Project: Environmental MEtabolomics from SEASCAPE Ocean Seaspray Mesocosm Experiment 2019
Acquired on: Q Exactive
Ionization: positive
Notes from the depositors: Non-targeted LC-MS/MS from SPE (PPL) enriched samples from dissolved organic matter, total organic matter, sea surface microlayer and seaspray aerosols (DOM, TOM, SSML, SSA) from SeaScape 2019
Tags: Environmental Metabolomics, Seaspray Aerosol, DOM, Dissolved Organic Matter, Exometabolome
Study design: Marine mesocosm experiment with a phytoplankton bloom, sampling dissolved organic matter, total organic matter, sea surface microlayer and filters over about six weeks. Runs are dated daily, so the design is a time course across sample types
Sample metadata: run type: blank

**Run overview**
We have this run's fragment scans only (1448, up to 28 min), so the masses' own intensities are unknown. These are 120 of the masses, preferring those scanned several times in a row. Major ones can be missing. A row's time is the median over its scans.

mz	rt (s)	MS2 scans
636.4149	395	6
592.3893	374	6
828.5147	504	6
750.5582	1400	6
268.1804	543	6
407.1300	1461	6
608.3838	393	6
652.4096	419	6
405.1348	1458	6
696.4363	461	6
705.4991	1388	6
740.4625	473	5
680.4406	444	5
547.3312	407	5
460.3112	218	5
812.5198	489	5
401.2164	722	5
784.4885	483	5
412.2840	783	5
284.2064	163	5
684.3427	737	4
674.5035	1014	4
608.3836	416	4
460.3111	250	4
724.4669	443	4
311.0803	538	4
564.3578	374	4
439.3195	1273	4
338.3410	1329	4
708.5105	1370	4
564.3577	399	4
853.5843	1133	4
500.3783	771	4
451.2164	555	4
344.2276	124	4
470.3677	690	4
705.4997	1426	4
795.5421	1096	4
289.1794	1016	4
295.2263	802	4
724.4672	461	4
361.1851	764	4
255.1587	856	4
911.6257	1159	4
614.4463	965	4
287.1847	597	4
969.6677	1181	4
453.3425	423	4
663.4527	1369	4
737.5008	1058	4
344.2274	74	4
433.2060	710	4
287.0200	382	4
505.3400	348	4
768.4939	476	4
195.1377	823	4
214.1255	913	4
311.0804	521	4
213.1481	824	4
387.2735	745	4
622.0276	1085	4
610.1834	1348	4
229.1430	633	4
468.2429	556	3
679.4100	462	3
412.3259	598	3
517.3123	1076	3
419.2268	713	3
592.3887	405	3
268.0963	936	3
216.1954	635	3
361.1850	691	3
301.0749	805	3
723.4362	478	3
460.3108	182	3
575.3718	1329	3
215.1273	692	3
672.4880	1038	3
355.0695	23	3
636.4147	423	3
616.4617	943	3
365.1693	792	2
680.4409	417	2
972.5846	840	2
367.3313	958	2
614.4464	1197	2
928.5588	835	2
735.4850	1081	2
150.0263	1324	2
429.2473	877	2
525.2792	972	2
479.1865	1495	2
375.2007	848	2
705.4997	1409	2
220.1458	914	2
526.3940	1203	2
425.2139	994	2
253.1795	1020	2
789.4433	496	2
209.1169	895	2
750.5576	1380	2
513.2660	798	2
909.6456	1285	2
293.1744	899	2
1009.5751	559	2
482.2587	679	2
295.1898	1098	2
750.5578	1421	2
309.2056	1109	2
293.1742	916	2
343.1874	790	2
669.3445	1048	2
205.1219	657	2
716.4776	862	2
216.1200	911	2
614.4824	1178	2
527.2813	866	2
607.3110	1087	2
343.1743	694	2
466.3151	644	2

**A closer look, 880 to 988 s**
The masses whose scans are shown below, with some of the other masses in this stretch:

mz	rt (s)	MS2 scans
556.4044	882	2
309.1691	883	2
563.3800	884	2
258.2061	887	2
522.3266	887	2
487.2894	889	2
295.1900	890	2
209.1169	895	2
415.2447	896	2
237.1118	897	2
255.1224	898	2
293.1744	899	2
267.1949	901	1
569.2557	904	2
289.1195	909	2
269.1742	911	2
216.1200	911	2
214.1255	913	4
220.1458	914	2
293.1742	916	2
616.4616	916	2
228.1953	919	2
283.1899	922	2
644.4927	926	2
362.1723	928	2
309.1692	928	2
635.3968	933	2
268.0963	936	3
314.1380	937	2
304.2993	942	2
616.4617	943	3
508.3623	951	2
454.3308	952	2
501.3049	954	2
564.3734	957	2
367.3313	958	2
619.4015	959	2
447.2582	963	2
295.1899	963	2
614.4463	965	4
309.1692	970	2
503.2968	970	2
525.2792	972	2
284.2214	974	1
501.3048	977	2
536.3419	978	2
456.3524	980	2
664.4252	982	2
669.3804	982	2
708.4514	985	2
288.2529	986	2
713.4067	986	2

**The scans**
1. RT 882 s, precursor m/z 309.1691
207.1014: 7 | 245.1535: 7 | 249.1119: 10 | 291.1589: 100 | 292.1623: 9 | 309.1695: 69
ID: C17H25O5+; most likely C17H24O5 as [M+H]+. No structure assigned. (p = 0.97).
Peak formulas, by exact mass:
  m/z 207.1014 C12H15O3+
  m/z 245.1535 C16H21O2+
  m/z 249.1119 C14H17O4+
  m/z 291.1589 C17H23O4+
  m/z 309.1695 C17H25O5+ precursor

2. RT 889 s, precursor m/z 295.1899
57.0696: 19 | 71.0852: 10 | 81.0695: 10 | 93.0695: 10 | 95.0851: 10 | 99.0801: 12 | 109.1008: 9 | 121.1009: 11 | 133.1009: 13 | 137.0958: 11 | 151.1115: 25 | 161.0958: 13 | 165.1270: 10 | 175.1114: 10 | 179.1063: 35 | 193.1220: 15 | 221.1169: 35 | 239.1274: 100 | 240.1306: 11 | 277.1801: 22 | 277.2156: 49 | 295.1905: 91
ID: C17H27O4+; most likely C17H26O4 as [M+H]+. No structure assigned. (p = 0.79).
Peak formulas, by exact mass:
  m/z 57.0696 C4H9+
  m/z 71.0852 C5H11+
  m/z 81.0695 C6H9+
  m/z 93.0695 C7H9+
  m/z 95.0851 C7H11+
  m/z 99.0801 C6H11O+
  m/z 109.1008 C8H13+
  m/z 121.1009 C9H13+
  m/z 133.1009 C10H13+
  m/z 137.0958 C9H13O+
  m/z 151.1115 C10H15O+
  m/z 161.0958 C11H13O+
  m/z 165.1270 C11H17O+
  m/z 175.1114 C12H15O+
  m/z 179.1063 C11H15O2+
  m/z 193.1220 C12H17O2+
  m/z 221.1169 C13H17O3+
  m/z 239.1274 C13H19O4+
  m/z 277.1801 C17H25O3+
  m/z 295.1905 C17H27O4+ precursor
Possible structures for C17H26O4 [M+H]+ (probability):
  CC(C)COC(=O)C1C2CC3C1OC(=O)C3(C)C2C(C)C, p=5%
  CC(C)COC(=O)C1C2CC3C(C(=O)OC31C)C2C(C)C, p=4%
  CC(C)CC12CCC3C(C)CCC4CC(=O)OC(O1)C43O2, p=4%
  other, p=87%

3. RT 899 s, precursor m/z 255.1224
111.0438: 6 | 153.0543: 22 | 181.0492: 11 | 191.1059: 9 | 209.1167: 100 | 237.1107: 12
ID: C13H19O5+; most likely C13H18O5 as [M+H]+. No structure assigned. (p = 0.94).
Peak formulas, by exact mass:
  m/z 111.0438 C6H7O2+
  m/z 153.0543 C8H9O3+
  m/z 181.0492 C9H9O4+
  m/z 191.1059 C12H15O2+
  m/z 209.1167 C12H17O3+
  m/z 237.1107 C13H17O4+
Possible structures for C13H18O5 [M+H]+ (probability):
  CC(=O)C(CC(=O)O)C1=C(O)CC(C)(C)CC1=O, p=26%
  CC1(C)CC(=O)C(=C(O)CCCC(=O)O)C(=O)C1, p=22%
  CC1(C)CC2(C)CC(=O)C1C(C(=O)O)C2C(=O)O, p=9%
  other, p=43%

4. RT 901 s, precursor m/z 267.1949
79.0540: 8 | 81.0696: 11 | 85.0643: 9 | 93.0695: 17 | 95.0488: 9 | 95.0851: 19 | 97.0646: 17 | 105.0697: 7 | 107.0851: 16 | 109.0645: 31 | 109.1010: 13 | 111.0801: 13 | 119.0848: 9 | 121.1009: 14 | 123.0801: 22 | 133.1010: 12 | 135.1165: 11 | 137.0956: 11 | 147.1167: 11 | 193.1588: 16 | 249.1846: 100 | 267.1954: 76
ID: C16H27O3+; most likely C16H26O3 as [M+H]+. No structure assigned. (p = 0.80).
Peak formulas, by exact mass:
  m/z 79.0540 C6H7+
  m/z 81.0696 C6H9+
  m/z 85.0643 C5H9O+
  m/z 93.0695 C7H9+
  m/z 95.0488 C6H7O+
  m/z 95.0851 C7H11+
  m/z 97.0646 C6H9O+
  m/z 105.0697 C8H9+
  m/z 107.0851 C8H11+
  m/z 109.0645 C7H9O+
  m/z 109.1010 C8H13+
  m/z 111.0801 C7H11O+
  m/z 119.0848 C9H11+
  m/z 121.1009 C9H13+
  m/z 123.0801 C8H11O+
  m/z 133.1010 C10H13+
  m/z 135.1165 C10H15+
  m/z 137.0956 C9H13O+
  m/z 147.1167 C11H15+
  m/z 193.1588 C13H21O+
  m/z 249.1846 C16H25O2+
  m/z 267.1954 C16H27O3+ precursor
Possible structures for C16H26O3 [M+H]+ (probability):
  9-(5-propylfuran-2-yl)nonanoic acid, CCCc1ccc(CCCCCCCCC(=O)O)o1, p=24%
  5-Butyl-2-furanoctanoic acid, CCCCc1ccc(CCCCCCCC(=O)O)o1, p=13%
  other, p=63%

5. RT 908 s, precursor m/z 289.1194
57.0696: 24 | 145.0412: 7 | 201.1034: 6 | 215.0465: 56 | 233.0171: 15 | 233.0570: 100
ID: Best ion formula, uncertain: C15H22KO3+. Another ion of the same compound would help confirm this. (p = 0.67).
Peak formulas, by exact mass:
  m/z 57.0696 C4H9+
  m/z 145.0412 C8H10K+
  m/z 201.1034 C12H18K+
  m/z 215.0465 C11H12KO2+
  m/z 233.0570 C11H14KO3+

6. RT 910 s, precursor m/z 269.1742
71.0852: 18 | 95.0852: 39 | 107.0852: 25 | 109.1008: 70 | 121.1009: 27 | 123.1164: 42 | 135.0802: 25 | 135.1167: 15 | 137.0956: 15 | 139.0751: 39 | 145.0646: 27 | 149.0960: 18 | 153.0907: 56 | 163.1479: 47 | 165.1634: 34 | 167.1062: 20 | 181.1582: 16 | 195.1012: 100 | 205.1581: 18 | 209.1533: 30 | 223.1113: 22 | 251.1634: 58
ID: Composition C15H25O4+; not identified further. (p = 1.00).
Peak formulas, by exact mass:
  m/z 71.0852 C5H11+
  m/z 95.0852 C7H11+
  m/z 107.0852 C8H11+
  m/z 109.1008 C8H13+
  m/z 121.1009 C9H13+
  m/z 123.1164 C9H15+
  m/z 135.0802 C9H11O+
  m/z 135.1167 C10H15+
  m/z 137.0956 C9H13O+
  m/z 139.0751 C8H11O2+
  m/z 145.0646 C10H9O+
  m/z 149.0960 C10H13O+
  m/z 153.0907 C9H13O2+
  m/z 163.1479 C12H19+
  m/z 165.1634 C12H21+
  m/z 167.1062 C10H15O2+
  m/z 181.1582 C12H21O+
  m/z 195.1012 C11H15O3+
  m/z 205.1581 C14H21O+
  m/z 209.1533 C13H21O2+
  m/z 251.1634 C15H23O3+

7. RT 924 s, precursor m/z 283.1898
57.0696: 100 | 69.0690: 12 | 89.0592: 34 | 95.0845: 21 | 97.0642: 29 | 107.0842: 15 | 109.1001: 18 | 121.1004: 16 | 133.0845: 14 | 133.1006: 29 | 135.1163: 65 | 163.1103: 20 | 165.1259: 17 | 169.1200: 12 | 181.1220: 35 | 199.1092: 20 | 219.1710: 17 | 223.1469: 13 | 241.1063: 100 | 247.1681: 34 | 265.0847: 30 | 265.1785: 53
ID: C16H27O4+; most likely C16H26O4 as [M+H]+. No structure assigned. (p = 0.94).
Peak formulas, by exact mass:
  m/z 57.0696 C4H9+
  m/z 69.0690 C5H9+
  m/z 95.0845 C7H11+
  m/z 97.0642 C6H9O+
  m/z 109.1001 C8H13+
  m/z 121.1004 C9H13+
  m/z 133.1006 C10H13+
  m/z 135.1163 C10H15+
  m/z 181.1220 C11H17O2+
  m/z 247.1681 C16H23O2+
  m/z 265.1785 C16H25O3+
Possible structures for C16H26O4 [M+H]+ (probability):
  (3,5-dihydroxy-7-methyl-1-adamantyl) 2-methylbutanoate, CCC(C)C(=O)OC12CC3(C)CC(O)(CC(O)(C3)C1)C2, p=6%
  CCC(C)C(=O)OC12CCC3CC(O)(CC(O)(C3)C1)C2, p=3%
  (1,2-dihydroxy-2-adamantyl)methyl 2-methylbutanoate, CCC(C)C(=O)OCC1(O)C2CC3CC(C2)CC1(O)C3, p=3%
  other, p=88%

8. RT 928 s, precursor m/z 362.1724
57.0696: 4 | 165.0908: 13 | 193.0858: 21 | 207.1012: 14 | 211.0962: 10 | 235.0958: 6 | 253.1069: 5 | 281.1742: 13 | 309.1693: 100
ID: Tentative formulas, best first: C16H29NO6P+ 0.62. If C16H29NO6P+: fragment formulas: 207.1012 C12H15O3+, 193.0858 C11H13O3+, 165.0908 C10H13O2+, 57.0696 C4H9+.

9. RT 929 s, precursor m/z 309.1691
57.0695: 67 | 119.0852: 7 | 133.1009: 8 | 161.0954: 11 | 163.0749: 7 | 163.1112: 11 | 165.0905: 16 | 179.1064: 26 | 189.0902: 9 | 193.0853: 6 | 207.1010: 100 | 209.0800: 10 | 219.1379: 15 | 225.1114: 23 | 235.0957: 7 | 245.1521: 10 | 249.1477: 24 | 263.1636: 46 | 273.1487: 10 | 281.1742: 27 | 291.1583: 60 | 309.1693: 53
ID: Composition C17H25O5+; not identified further. (p = 1.00).
Peak formulas, by exact mass:
  m/z 57.0695 C4H9+
  m/z 119.0852 C9H11+
  m/z 133.1009 C10H13+
  m/z 161.0954 C11H13O+
  m/z 163.0749 C10H11O2+
  m/z 163.1112 C11H15O+
  m/z 165.0905 C10H13O2+
  m/z 179.1064 C11H15O2+
  m/z 189.0902 C12H13O2+
  m/z 193.0853 C11H13O3+
  m/z 207.1010 C12H15O3+
  m/z 209.0800 C11H13O4+
  m/z 219.1379 C14H19O2+
  m/z 225.1114 C12H17O4+
  m/z 235.0957 C13H15O4+
  m/z 249.1477 C15H21O3+
  m/z 263.1636 C16H23O3+
  m/z 273.1487 C17H21O3+
  m/z 281.1742 C16H25O4+
  m/z 291.1583 C17H23O4+
  m/z 309.1693 C17H25O5+ precursor

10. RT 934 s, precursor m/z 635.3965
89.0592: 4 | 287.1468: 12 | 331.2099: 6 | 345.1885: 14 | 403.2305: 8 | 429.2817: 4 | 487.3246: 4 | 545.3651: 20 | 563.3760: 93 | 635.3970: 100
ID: C30H60NaO12+; most likely C30H60O12 as [M+Na]+. No structure assigned. (p = 0.93).
Peak formulas, by exact mass:
  m/z 89.0592 C4H9O2+
  m/z 287.1468 C12H24NaO6+
  m/z 331.2099 C17H31O6+
  m/z 345.1885 C15H30NaO7+
  m/z 403.2305 C18H36NaO8+
  m/z 429.2817 C21H42NaO7+
  m/z 545.3651 C27H54NaO9+
  m/z 563.3760 C27H56NaO10+
  m/z 635.3970 C30H60NaO12+ precursor
Possible structures for C30H60O12 [M+Na]+ (probability):
  CC(O)COC(C)COC(C)COC(C)COC(C)COC(C)COC(C)COC(C)COC(C)COCCC(=O)O, p=7%
  CC(O)COC(C)COC(C)COC(C)COC(C)COC(C)COC(C)COC(C)COC(C)COC(C)C(=O)O (in silico), p=3%
  other, p=90%

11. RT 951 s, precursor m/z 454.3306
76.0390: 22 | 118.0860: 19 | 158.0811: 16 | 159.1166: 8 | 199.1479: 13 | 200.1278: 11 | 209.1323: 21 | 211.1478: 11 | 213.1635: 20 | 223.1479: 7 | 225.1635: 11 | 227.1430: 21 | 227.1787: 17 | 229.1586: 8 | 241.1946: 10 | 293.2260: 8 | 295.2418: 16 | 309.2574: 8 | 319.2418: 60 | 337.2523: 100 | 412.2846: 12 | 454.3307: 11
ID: Best ion formula, uncertain: C29H44NO3+. (p = 0.86). Class: Steroids and steroid derivatives.
Peak formulas, by exact mass:
  m/z 76.0390 C2H6NO2+
  m/z 118.0860 C5H12NO2+
  m/z 158.0811 C7H12NO3+
  m/z 159.1166 C12H15+
  m/z 199.1479 C15H19+
  m/z 200.1278 C10H18NO3+
  m/z 209.1323 C16H17+
  m/z 211.1478 C16H19+
  m/z 213.1635 C16H21+
  m/z 223.1479 C17H19+
  m/z 225.1635 C17H21+
  m/z 227.1430 C16H19O+
  m/z 227.1787 C17H23+
  m/z 229.1586 C16H21O+
  m/z 241.1946 C18H25+
  m/z 293.2260 C22H29+
  m/z 295.2418 C22H31+
  m/z 309.2574 C23H33+
  m/z 319.2418 C24H31+
  m/z 337.2523 C24H33O+
  m/z 412.2846 C26H38NO3+
  m/z 454.3307 C29H44NO3+ precursor

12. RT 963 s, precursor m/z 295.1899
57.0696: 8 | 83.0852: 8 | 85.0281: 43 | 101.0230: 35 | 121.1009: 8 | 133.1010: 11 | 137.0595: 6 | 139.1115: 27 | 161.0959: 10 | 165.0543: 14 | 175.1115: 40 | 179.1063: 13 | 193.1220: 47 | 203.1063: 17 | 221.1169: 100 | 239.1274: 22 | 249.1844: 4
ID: C17H27O4+; most likely C17H26O4 as [M+H]+. No structure assigned. (p = 0.87).
Peak formulas, by exact mass:
  m/z 57.0696 C4H9+
  m/z 83.0852 C6H11+
  m/z 85.0281 C4H5O2+
  m/z 101.0230 C4H5O3+
  m/z 121.1009 C9H13+
  m/z 133.1010 C10H13+
  m/z 137.0595 C8H9O2+
  m/z 139.1115 C9H15O+
  m/z 161.0959 C11H13O+
  m/z 165.0543 C9H9O3+
  m/z 175.1115 C12H15O+
  m/z 179.1063 C11H15O2+
  m/z 193.1220 C12H17O2+
  m/z 221.1169 C13H17O3+
  m/z 239.1274 C13H19O4+
  m/z 249.1844 C16H25O2+

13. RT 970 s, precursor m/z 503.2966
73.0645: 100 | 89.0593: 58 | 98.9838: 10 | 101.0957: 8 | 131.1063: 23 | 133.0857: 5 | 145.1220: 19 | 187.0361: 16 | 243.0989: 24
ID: Best ion formula, uncertain: C22H48O10P+. (p = 0.81). Class: Organic phosphoric acids and derivatives.
Peak formulas, by exact mass:
  m/z 73.0645 C4H9O+
  m/z 89.0593 C4H9O2+
  m/z 98.9838 H4O4P+
  m/z 101.0957 C6H13O+
  m/z 131.1063 C7H15O2+
  m/z 133.0857 C6H13O3+
  m/z 145.1220 C8H17O2+
  m/z 187.0361 C4H12O6P+
  m/z 243.0989 C8H20O6P+

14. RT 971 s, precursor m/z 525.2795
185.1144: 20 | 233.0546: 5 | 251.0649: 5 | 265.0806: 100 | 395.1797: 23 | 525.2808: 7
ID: C22H47NaO10P+; most likely C22H47O10P as [M+Na]+. No structure assigned. (p = 0.81).
Peak formulas, by exact mass:
  m/z 185.1144 C8H18NaO3+
  m/z 233.0546 C7H15NaO5P+
  m/z 251.0649 C7H17NaO6P+
  m/z 265.0806 C8H19NaO6P+
  m/z 395.1797 C15H33NaO8P+
  m/z 525.2808 C22H47NaO10P+ precursor
Possible structures for C22H47O10P [M+Na]+ (probability):
  CCCCOCCOCCOP(=O)(OCCOCCOCCC)OCCOCCOCCC (in silico), p=19%
  other, p=81%

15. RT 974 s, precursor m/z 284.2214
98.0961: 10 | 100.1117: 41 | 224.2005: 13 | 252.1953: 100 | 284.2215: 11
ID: C16H30NO3+; most likely C16H29NO3 as [M+H]+. No structure assigned. (p = 0.98).
Peak formulas, by exact mass:
  m/z 98.0961 C6H12N+
  m/z 100.1117 C6H14N+
  m/z 224.2005 C14H26NO+
  m/z 252.1953 C15H26NO2+
  m/z 284.2215 C16H30NO3+ precursor
Possible structures for C16H29NO3 [M+H]+ (probability):
  methyl 9-(azepan-1-yl)-9-oxononanoate, COC(=O)CCCCCCCC(=O)N1CCCCCC1, p=34%
  other, p=66%

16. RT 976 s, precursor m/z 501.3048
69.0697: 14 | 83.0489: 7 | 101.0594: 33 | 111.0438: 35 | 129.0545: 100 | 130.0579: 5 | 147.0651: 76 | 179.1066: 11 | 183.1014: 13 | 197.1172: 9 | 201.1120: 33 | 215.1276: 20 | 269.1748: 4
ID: Best ion formula, uncertain: C26H45O9+. (p = 0.70).
Peak formulas, by exact mass:
  m/z 69.0697 C5H9+
  m/z 83.0489 C5H7O+
  m/z 101.0594 C5H9O2+
  m/z 111.0438 C6H7O2+
  m/z 129.0545 C6H9O3+
  m/z 147.0651 C6H11O4+
  m/z 179.1066 C11H15O2+
  m/z 183.1014 C10H15O3+
  m/z 197.1172 C11H17O3+
  m/z 201.1120 C10H17O4+
  m/z 215.1276 C11H19O4+
  m/z 269.1748 C15H25O4+

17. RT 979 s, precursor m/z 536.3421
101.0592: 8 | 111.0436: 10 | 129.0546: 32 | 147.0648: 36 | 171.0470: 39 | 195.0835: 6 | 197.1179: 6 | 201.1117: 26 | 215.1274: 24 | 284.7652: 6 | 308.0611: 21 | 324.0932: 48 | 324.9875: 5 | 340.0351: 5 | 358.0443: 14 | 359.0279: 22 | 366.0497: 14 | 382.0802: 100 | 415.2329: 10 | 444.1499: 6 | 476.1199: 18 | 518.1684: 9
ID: C26H50NO10+; most likely C26H46O10 as [M+NH4]+. No structure assigned. Much of the strong signal is not assigned to this ion.

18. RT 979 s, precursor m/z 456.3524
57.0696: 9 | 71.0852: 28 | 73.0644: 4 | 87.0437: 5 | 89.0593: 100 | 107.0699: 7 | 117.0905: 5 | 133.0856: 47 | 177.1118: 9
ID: C22H50NO8+; most likely C22H46O8 as [M+NH4]+. No structure assigned. (p = 0.98). Class: Organooxygen compounds.
Peak formulas, by exact mass:
  m/z 57.0696 C4H9+
  m/z 71.0852 C5H11+
  m/z 73.0644 C4H9O+
  m/z 87.0437 C4H7O2+
  m/z 89.0593 C4H9O2+
  m/z 107.0699 C4H11O3+
  m/z 117.0905 C6H13O2+
  m/z 133.0856 C6H13O3+
  m/z 177.1118 C8H17O4+
Possible structures for C22H46O8 [M+NH4]+ (probability):
  CCCCCCCCOCCOCCOCCOCCOCCOCCOCCO, p=47%
  CCCCC(CC)COCCOCCOCCOCCOCCOCCOCCO, p=9%
  other, p=44%

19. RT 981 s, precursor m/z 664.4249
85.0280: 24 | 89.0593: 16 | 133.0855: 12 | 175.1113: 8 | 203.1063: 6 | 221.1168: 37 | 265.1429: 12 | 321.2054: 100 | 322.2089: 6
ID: C33H62NO12+; most likely C33H58O12 as [M+NH4]+. No structure assigned. Another ion of the same compound would help confirm this. (p = 0.81).
Peak formulas, by exact mass:
  m/z 85.0280 C4H5O2+
  m/z 89.0593 C4H9O2+
  m/z 133.0855 C6H13O3+
  m/z 175.1113 C12H15O+
  m/z 203.1063 C13H15O2+
  m/z 221.1168 C13H17O3+
  m/z 265.1429 C15H21O4+
  m/z 321.2054 C19H29O4+

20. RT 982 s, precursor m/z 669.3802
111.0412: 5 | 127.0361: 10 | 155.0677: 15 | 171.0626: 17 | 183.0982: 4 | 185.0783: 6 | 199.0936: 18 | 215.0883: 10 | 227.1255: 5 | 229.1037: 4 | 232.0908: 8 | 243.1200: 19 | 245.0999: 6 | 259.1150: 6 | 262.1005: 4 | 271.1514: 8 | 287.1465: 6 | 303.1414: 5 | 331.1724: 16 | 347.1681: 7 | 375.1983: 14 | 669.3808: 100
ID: Comes out with scan 19, and together they fit one molecule, C33H58O12, as [M+NH4]+ there and [M+Na]+ here. So this ion is probably C33H58NaO12+.
Peak formulas, by exact mass:
  m/z 111.0412 C4H8NaO2+
  m/z 127.0361 C4H8NaO3+
  m/z 155.0677 C6H12NaO3+
  m/z 171.0626 C6H12NaO4+
  m/z 183.0982 C8H16NaO3+
  m/z 185.0783 C7H14NaO4+
  m/z 199.0936 C8H16NaO4+
  m/z 215.0883 C8H16NaO5+
  m/z 227.1255 C10H20NaO4+
  m/z 229.1037 C9H18NaO5+
  m/z 243.1200 C10H20NaO5+
  m/z 245.0999 C9H18NaO6+
  m/z 259.1150 C10H20NaO6+
  m/z 271.1514 C12H24NaO5+
  m/z 287.1465 C12H24NaO6+
  m/z 303.1414 C12H24NaO7+
  m/z 331.1724 C14H28NaO7+
  m/z 375.1983 C16H32NaO8+
  m/z 669.3808 C33H58NaO12+ precursor

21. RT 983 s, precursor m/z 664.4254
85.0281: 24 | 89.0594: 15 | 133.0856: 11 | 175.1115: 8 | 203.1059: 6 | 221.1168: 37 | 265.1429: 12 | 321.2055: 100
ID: C33H62NO12+; most likely C33H58O12 as [M+NH4]+. No structure assigned. Another ion of the same compound would help confirm this. (p = 0.81).
Peak formulas, by exact mass:
  m/z 85.0281 C4H5O2+
  m/z 89.0594 C4H9O2+
  m/z 133.0856 C6H13O3+
  m/z 175.1115 C12H15O+
  m/z 203.1059 C13H15O2+
  m/z 221.1168 C13H17O3+
  m/z 265.1429 C15H21O4+
  m/z 321.2055 C19H29O4+

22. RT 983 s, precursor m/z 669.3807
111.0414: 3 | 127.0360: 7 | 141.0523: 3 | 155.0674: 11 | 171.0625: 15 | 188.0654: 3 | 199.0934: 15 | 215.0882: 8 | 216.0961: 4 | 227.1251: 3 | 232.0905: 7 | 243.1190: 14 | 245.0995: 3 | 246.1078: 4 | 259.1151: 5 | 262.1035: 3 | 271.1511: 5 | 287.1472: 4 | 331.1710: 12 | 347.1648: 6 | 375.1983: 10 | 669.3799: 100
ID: Comes out with scan 19, and together they fit one molecule, C33H58O12, as [M+NH4]+ there and [M+Na]+ here. So this ion is probably C33H58NaO12+.
Peak formulas, by exact mass:
  m/z 111.0414 C4H8NaO2+
  m/z 127.0360 C4H8NaO3+
  m/z 141.0523 C5H10NaO3+
  m/z 155.0674 C6H12NaO3+
  m/z 171.0625 C6H12NaO4+
  m/z 199.0934 C8H16NaO4+
  m/z 215.0882 C8H16NaO5+
  m/z 227.1251 C10H20NaO4+
  m/z 243.1190 C10H20NaO5+
  m/z 245.0995 C9H18NaO6+
  m/z 259.1151 C10H20NaO6+
  m/z 271.1511 C12H24NaO5+
  m/z 375.1983 C16H32NaO8+
  m/z 669.3799 C33H58NaO12+ precursor

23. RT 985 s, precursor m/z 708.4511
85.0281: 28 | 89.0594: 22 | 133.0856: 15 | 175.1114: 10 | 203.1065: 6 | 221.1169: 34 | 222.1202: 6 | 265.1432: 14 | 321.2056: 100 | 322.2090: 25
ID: Fragments with one fitting formula: 133.0856 C6H13O3+, 89.0594 C4H9O2+, 85.0281 C4H5O2+.

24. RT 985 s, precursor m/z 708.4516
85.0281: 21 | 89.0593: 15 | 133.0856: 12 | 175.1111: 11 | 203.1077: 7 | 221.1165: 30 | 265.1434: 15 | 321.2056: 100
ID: Fragments with one fitting formula: 133.0856 C6H13O3+, 89.0593 C4H9O2+, 85.0281 C4H5O2+.

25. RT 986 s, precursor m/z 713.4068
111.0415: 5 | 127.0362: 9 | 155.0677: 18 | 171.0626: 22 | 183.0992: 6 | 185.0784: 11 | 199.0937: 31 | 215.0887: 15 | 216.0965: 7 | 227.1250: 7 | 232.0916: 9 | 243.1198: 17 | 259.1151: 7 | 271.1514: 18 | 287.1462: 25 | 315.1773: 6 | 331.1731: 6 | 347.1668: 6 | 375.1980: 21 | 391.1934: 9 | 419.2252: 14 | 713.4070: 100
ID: Tentative formulas, best first: C35H62NaO13+ 0.12.

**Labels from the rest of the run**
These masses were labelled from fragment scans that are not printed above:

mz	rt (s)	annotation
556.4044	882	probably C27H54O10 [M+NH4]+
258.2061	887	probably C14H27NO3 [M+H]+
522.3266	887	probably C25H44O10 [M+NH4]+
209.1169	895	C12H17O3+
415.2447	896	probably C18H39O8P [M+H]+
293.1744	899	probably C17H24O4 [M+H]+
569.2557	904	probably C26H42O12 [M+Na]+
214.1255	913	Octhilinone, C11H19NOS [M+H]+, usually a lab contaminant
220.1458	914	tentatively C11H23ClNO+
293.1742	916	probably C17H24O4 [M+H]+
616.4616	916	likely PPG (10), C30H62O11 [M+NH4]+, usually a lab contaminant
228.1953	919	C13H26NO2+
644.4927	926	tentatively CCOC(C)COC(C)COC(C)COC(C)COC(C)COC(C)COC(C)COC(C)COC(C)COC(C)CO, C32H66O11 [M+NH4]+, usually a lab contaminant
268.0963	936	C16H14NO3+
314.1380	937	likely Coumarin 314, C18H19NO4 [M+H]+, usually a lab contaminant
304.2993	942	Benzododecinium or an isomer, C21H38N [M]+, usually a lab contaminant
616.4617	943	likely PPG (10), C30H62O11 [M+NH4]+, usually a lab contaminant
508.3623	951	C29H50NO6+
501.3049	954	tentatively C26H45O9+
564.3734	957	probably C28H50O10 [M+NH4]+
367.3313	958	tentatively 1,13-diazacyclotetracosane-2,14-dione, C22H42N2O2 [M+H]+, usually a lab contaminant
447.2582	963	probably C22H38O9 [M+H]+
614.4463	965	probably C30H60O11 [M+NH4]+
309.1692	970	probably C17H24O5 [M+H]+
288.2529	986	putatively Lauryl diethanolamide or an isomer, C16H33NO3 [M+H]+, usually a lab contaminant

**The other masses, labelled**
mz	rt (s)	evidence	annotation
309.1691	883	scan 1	probably C17H24O5 [M+H]+
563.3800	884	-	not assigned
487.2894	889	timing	probably [M+H-H2O]+ of the molecule that gives 522.3266 (C25H44O10)
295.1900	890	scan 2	probably C17H26O4 [M+H]+
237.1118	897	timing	probably [M+H-H2O]+ of the molecule that gives 255.1224 (C13H18O5)
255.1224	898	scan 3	probably C13H18O5 [M+H]+
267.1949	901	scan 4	probably C16H26O3 [M+H]+
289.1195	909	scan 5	tentatively C15H22KO3+
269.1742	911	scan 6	C15H25O4+
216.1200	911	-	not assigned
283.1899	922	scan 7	probably C16H26O4 [M+H]+
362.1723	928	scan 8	not assigned
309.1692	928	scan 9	C17H25O5+
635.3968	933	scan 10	probably C30H60O12 [M+Na]+
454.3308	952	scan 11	tentatively C29H44NO3+
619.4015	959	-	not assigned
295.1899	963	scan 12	probably C17H26O4 [M+H]+
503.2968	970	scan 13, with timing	probably [M+H]+ of the molecule that gives 525.2792 (C22H47O10P)
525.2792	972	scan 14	probably C22H47O10P [M+Na]+
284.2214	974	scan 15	probably C16H29NO3 [M+H]+
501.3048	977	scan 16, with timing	probably [M+H-H2O]+ of the molecule that gives 536.3419 (C26H46O10)
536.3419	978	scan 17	probably C26H46O10 [M+NH4]+ (the spectrum may be mixed)
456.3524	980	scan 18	probably C22H46O8 [M+NH4]+
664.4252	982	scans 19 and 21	probably C33H58O12 [M+NH4]+
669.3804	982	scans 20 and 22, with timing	probably [M+Na]+ of the molecule that gives 664.4252 (C33H58O12)
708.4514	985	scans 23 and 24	not assigned
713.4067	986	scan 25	not assigned

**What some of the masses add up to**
- At 887 s, 2 masses probably come from one molecule, C25H44O10: 522.3266 [M+NH4]+ and 487.2894 [M+H-H2O]+.
- At 898 s, 2 masses probably come from one molecule, C13H18O5: 255.1224 [M+H]+ and 237.1118 [M+H-H2O]+.
- At 972 s, 2 masses probably come from one molecule, C22H47O10P: 525.2792 [M+Na]+ and 503.2968 [M+H]+.
- At 978 s, 2 masses probably come from one molecule, C26H46O10: 536.3419 [M+NH4]+ and 501.3048 [M+H-H2O]+.
- At 982 s, 2 masses probably come from one molecule, C33H58O12: 664.4252 [M+NH4]+ and 669.3804 [M+Na]+.